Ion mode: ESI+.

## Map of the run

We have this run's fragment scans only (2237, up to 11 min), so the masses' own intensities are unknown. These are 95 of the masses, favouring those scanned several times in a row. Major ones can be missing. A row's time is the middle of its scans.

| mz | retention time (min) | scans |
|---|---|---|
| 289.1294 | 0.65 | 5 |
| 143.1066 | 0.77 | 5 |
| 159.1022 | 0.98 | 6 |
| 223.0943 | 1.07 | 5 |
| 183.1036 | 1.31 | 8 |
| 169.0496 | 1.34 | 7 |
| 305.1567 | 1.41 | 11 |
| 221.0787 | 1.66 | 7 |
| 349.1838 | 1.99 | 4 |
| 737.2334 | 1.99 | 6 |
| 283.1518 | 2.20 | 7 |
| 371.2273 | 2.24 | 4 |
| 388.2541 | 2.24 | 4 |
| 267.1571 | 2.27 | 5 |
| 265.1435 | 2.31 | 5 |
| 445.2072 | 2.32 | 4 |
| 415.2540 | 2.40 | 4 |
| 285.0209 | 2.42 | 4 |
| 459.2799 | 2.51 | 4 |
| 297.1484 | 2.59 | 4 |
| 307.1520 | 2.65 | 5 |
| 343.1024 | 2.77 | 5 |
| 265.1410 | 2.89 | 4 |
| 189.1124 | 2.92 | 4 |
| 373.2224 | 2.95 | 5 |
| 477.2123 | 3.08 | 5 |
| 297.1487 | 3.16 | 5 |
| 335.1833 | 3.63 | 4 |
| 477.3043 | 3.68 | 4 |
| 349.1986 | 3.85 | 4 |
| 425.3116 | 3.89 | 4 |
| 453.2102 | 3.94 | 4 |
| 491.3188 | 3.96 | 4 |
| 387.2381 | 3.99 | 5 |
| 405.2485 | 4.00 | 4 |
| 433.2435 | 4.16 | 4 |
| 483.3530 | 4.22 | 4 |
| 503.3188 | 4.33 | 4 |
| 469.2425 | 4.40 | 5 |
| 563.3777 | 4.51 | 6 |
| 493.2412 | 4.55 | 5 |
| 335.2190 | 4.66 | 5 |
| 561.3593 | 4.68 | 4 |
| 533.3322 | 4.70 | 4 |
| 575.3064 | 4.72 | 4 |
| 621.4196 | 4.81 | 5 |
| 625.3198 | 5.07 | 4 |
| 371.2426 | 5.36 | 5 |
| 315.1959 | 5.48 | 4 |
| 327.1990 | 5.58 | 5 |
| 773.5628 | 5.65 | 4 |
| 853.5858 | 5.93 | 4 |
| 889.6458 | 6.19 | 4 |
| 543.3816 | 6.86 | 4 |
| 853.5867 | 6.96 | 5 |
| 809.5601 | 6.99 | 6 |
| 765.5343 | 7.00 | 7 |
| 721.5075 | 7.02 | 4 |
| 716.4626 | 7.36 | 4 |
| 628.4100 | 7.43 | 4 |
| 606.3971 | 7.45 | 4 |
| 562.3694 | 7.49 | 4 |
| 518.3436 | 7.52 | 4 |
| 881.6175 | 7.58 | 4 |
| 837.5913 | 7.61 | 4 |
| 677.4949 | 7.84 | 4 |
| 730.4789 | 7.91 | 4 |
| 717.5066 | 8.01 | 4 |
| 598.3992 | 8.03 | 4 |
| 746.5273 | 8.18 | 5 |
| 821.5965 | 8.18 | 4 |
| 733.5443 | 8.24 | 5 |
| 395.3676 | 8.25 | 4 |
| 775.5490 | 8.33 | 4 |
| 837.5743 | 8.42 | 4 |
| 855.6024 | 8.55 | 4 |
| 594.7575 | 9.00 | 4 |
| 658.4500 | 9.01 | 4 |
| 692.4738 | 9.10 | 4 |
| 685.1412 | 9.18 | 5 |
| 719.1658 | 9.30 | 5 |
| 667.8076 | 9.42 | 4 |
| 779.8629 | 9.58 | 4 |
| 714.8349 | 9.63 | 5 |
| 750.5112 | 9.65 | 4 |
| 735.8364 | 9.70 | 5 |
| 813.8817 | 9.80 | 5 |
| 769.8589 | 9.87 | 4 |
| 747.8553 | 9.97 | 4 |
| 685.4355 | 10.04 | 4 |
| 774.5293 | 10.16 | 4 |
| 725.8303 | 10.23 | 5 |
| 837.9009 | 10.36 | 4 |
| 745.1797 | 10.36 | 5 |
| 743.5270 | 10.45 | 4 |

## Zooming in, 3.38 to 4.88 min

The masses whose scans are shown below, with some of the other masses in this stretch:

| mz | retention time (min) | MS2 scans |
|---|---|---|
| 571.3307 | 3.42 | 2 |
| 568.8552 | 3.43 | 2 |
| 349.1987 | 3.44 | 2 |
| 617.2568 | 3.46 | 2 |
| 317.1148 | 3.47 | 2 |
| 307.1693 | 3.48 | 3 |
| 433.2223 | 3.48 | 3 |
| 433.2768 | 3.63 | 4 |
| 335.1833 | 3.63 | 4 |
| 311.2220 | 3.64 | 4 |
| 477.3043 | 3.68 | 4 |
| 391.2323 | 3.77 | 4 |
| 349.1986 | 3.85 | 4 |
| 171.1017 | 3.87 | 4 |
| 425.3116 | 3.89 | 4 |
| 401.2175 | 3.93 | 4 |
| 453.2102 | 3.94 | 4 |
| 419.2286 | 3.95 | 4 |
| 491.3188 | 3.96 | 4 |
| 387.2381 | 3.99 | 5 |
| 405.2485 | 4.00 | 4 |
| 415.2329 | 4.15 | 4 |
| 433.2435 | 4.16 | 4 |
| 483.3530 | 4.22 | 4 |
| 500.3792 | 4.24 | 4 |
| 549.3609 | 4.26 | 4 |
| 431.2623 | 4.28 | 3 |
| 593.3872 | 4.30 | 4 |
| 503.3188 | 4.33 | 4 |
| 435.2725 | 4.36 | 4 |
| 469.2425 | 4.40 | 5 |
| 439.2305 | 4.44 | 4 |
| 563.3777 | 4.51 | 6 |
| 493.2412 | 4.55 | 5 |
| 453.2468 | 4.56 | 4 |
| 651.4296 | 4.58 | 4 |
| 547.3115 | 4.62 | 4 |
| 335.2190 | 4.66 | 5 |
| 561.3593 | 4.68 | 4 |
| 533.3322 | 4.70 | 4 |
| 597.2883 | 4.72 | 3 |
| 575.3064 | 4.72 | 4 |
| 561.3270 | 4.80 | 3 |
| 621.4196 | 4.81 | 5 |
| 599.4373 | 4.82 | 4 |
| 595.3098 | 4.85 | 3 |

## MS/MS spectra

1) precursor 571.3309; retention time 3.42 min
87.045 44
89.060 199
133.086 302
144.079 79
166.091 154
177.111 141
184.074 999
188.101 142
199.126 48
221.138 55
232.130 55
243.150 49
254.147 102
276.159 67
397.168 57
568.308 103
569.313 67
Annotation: Low-mass fragments fit 133.086 C6H13O3+, 89.060 C4H9O2+. Possible markers: 133.086 (polyethylene glycol unit), 89.060 (polyethylene glycol unit).

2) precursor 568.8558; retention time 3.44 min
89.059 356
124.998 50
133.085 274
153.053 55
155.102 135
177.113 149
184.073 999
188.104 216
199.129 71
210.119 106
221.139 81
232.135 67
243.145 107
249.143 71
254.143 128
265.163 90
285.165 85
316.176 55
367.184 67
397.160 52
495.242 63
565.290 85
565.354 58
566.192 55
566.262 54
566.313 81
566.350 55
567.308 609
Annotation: Low-mass fragments fit 133.085 C6H13O3+, 89.059 C4H9O2+. Possible markers: 133.085 (polyethylene glycol unit), 89.059 (polyethylene glycol unit).

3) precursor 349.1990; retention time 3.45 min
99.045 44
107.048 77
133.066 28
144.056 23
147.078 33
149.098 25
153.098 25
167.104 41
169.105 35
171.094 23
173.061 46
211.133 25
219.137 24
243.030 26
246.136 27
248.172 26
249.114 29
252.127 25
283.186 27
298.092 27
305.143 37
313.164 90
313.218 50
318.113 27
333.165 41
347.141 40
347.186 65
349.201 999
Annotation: Ion formula probably C20H29O5+. This scan alone may not settle the call.

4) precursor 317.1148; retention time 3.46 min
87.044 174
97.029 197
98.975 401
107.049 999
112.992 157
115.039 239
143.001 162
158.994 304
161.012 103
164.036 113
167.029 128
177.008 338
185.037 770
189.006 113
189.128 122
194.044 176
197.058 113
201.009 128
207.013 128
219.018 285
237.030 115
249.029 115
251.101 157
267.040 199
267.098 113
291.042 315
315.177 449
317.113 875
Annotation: The ion is C19H18NaO3+. This ion alone may not settle the call.

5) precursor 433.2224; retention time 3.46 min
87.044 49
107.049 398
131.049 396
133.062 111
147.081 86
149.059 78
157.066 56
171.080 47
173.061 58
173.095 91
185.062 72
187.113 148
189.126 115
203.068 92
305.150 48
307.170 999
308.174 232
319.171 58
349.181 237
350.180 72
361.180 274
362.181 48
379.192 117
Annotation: Likely formula C24H32O7 ([M+H]+, ion C24H33O7+). This scan alone may not settle the call. Estimated probability 0.77.
Peaks: 361.180 C24H25O3+; 307.170 C21H23O2+; 173.095 C12H13O+; 171.080 C12H11O+; 149.059 C9H9O2+; 147.081 C10H11O+; 131.049 C9H7O+; 107.049 C7H7O+; 87.044 C4H7O2+

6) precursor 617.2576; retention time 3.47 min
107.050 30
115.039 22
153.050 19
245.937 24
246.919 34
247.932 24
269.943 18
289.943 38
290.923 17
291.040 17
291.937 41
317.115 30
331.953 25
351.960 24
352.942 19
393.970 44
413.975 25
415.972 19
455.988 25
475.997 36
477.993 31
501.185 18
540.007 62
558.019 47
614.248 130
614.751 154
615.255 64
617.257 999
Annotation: Ion formula probably C30H42NaO12+. This scan alone may not settle the call.

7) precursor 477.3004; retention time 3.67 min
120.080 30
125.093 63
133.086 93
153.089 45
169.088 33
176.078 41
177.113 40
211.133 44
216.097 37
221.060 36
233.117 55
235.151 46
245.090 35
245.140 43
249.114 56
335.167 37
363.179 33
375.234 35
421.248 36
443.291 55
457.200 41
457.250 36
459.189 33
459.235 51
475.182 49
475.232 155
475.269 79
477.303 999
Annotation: Low-mass fragments fit 133.086 C6H13O3+, 120.080 C8H10N+. Possible markers: 133.086 (polyethylene glycol unit), 120.080 (phenylalanine immonium).

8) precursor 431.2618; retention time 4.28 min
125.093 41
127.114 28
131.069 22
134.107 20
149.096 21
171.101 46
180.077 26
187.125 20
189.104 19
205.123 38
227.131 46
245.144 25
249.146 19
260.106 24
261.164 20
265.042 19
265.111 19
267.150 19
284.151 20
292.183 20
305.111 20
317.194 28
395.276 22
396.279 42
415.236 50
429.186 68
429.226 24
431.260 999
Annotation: Low-mass fragments fit 149.096 C10H13O+.

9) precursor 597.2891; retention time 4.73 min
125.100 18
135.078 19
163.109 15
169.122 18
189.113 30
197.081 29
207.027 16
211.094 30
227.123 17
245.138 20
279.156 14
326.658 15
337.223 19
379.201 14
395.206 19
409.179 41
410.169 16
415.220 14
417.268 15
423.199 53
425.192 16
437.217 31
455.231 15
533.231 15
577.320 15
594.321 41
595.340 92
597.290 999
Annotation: Ion formula probably C28H46NaO12+. This scan alone may not settle the call.

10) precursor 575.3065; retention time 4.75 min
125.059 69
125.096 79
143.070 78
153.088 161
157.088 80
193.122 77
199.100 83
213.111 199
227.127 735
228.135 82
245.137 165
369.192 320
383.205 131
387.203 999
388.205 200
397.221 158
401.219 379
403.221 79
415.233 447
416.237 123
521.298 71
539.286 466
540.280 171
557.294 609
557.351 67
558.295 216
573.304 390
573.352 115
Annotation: Ion formula probably C28H47O12+. This scan alone may not settle the call. Estimated probability 0.81.
Peaks: 557.294 C28H45O11+; 539.286 C28H43O10+; 415.233 C21H35O8+; 397.221 C21H33O7+; 383.205 C20H31O7+; 369.192 C19H29O7+; 245.137 C12H21O5+; 227.127 C12H19O4+; 193.122 C12H17O2+; 143.070 C7H11O3+; 125.096 C8H13O+; 125.059 C7H9O2+

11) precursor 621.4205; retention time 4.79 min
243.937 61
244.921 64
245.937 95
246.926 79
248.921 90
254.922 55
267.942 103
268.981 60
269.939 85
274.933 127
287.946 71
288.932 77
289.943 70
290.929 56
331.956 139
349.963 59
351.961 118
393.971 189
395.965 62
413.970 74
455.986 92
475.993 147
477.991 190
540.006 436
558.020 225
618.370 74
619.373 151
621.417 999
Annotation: Ion formula probably C30H62NaO11+. This ion alone may not settle the call. Some main peaks are unassigned, so the spectrum may be mixed.

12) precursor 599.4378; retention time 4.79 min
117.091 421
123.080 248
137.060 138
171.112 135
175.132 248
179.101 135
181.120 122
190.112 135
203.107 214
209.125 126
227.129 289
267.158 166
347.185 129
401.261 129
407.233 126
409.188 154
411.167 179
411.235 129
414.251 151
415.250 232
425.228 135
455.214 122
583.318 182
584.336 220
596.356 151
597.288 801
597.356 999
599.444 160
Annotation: The ion is C30H63O11+. This scan alone may not settle the call. Some main peaks are unassigned, so the spectrum may be mixed.

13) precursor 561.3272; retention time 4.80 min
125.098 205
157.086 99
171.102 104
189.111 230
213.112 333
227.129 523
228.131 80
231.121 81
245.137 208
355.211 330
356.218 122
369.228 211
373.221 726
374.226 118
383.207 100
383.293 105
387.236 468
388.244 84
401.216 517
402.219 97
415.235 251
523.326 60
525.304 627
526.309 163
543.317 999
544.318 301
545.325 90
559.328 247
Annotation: Ion formula probably C28H49O11+.
Peaks: 543.317 C28H47O10+; 525.304 C28H45O9+; 401.216 C20H33O8+; 387.236 C20H35O7+; 383.293 C26H39O2+; 383.207 C20H31O7+; 373.221 C19H33O7+; 369.228 C20H33O6+; 356.218 C19H32O6+•; 355.211 C19H31O6+; 245.137 C12H21O5+; 213.112 C11H17O4+; 189.111 C9H17O4+; 171.102 C9H15O3+; 157.086 C8H13O3+

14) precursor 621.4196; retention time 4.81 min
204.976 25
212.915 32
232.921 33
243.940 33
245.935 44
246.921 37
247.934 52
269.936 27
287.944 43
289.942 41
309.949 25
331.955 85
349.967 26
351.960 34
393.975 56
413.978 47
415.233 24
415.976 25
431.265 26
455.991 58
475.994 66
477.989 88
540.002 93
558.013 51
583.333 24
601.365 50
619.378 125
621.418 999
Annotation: Ion formula probably C30H62NaO11+. This ion alone may not settle the call.

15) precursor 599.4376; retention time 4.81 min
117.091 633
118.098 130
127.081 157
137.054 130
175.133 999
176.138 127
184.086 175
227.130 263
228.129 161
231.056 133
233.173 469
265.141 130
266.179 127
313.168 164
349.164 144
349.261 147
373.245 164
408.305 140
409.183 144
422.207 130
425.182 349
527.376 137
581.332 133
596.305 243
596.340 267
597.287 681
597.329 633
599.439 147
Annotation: The ion is C30H63O11+. This scan alone may not settle the call.

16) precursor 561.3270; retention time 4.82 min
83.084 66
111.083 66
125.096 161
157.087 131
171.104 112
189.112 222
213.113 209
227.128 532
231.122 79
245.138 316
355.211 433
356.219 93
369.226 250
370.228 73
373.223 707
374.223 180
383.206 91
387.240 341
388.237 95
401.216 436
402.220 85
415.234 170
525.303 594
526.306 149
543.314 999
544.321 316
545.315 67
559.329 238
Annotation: Ion formula probably C28H49O11+.
Peaks: 544.321 C28H48O10+•; 543.314 C28H47O10+; 525.303 C28H45O9+; 415.234 C21H35O8+; 401.216 C20H33O8+; 383.206 C20H31O7+; 373.223 C19H33O7+; 369.226 C20H33O6+; 355.211 C19H31O6+; 245.138 C12H21O5+; 231.122 C11H19O5+; 227.128 C12H19O4+; 213.113 C11H17O4+; 189.112 C9H17O4+; 125.096 C8H13O+

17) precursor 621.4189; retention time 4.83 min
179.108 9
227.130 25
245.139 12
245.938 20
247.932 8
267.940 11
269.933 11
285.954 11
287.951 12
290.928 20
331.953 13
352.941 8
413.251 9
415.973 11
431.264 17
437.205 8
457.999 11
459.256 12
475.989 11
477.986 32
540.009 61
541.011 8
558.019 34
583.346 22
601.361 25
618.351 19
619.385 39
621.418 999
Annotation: Ion formula probably C30H62NaO11+. This ion alone may not settle the call.

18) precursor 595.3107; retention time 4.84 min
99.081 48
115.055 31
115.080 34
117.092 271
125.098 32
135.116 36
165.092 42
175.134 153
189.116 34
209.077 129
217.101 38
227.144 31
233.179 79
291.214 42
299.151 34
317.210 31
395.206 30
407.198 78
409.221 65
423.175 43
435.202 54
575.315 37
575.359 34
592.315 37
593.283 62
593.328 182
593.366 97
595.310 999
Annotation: Low-mass fragments fit 115.055 C9H7+, 99.081 C6H11O+.

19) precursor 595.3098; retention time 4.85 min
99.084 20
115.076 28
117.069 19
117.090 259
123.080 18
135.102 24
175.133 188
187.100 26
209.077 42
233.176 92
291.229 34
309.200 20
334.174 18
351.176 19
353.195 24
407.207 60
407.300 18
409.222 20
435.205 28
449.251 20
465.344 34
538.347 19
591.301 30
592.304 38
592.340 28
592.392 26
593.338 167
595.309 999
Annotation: Ion formula probably C29H48NaO11+.
Peaks: 595.309 precursor; 449.251 C23H38NaO7+; 409.222 C22H33O7+; 407.300 C21H43O7+; 407.207 C22H31O7+; 353.195 C19H29O6+; 351.176 C17H28NaO6+; 291.229 C17H32NaO2+; 209.077 C9H14NaO4+; 175.133 C9H19O3+; 123.080 C8H11O+; 117.090 C6H13O2+; 117.069 C9H9+; 115.076 C6H11O2+

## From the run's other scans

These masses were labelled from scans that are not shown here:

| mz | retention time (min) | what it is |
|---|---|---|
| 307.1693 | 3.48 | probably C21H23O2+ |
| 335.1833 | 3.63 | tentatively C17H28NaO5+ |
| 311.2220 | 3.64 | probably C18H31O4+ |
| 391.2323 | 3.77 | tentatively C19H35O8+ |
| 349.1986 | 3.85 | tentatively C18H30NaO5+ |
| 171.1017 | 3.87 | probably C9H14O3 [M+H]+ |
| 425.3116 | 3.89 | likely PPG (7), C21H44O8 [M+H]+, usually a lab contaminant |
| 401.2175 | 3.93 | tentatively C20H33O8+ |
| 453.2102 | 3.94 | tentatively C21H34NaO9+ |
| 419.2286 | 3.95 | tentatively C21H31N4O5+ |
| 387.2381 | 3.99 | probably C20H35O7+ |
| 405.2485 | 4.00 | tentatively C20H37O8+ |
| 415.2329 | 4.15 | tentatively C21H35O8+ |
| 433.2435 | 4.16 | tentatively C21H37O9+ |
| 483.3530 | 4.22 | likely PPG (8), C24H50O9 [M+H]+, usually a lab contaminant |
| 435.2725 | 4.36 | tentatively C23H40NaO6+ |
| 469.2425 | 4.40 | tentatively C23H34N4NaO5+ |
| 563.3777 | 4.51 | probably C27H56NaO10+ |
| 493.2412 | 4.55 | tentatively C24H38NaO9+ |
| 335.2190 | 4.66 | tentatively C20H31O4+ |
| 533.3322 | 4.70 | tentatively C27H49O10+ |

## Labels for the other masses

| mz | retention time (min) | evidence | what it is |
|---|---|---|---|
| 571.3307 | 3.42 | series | likely a PEG-type polymer or detergent, in a series 44.026 Da apart in neutral mass |
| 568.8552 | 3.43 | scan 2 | not assigned |
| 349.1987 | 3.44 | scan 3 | tentatively C20H29O5+ |
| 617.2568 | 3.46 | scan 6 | tentatively C30H42NaO12+ |
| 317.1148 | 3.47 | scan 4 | probably C19H18NaO3+ |
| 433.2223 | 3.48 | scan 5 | probably C24H32O7 [M+H]+ |
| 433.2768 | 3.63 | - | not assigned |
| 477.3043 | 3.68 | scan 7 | not assigned |
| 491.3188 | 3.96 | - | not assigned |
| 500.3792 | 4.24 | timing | probably [M+NH4]+ of the molecule that gives 483.3530 (likely PPG (8)), usually a lab contaminant |
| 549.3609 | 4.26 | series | likely a PEG-type polymer or detergent, in a series 44.026 Da apart in neutral mass |
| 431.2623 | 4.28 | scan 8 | not assigned |
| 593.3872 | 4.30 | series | likely a PEG-type polymer or detergent, in a series 44.026 Da apart in neutral mass |
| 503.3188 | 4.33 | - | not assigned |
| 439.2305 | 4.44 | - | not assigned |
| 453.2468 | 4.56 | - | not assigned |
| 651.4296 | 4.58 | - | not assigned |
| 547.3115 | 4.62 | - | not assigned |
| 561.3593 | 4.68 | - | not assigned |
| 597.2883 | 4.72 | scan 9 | tentatively C28H46NaO12+ |
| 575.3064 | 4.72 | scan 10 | tentatively C28H47O12+ |
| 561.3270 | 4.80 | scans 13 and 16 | tentatively C28H49O11+ |
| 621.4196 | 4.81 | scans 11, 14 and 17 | tentatively C30H62NaO11+ (the spectrum may be mixed) |
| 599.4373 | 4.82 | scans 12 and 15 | probably C30H63O11+ (the spectrum may be mixed) |
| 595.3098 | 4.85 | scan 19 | tentatively C29H48NaO11+ |

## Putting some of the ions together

- At 4.22 min, 2 masses probably come from one molecule, likely PPG (8) (C24H50O9), usually a lab contaminant: 483.3530 [M+H]+ and 500.3792 [M+NH4]+.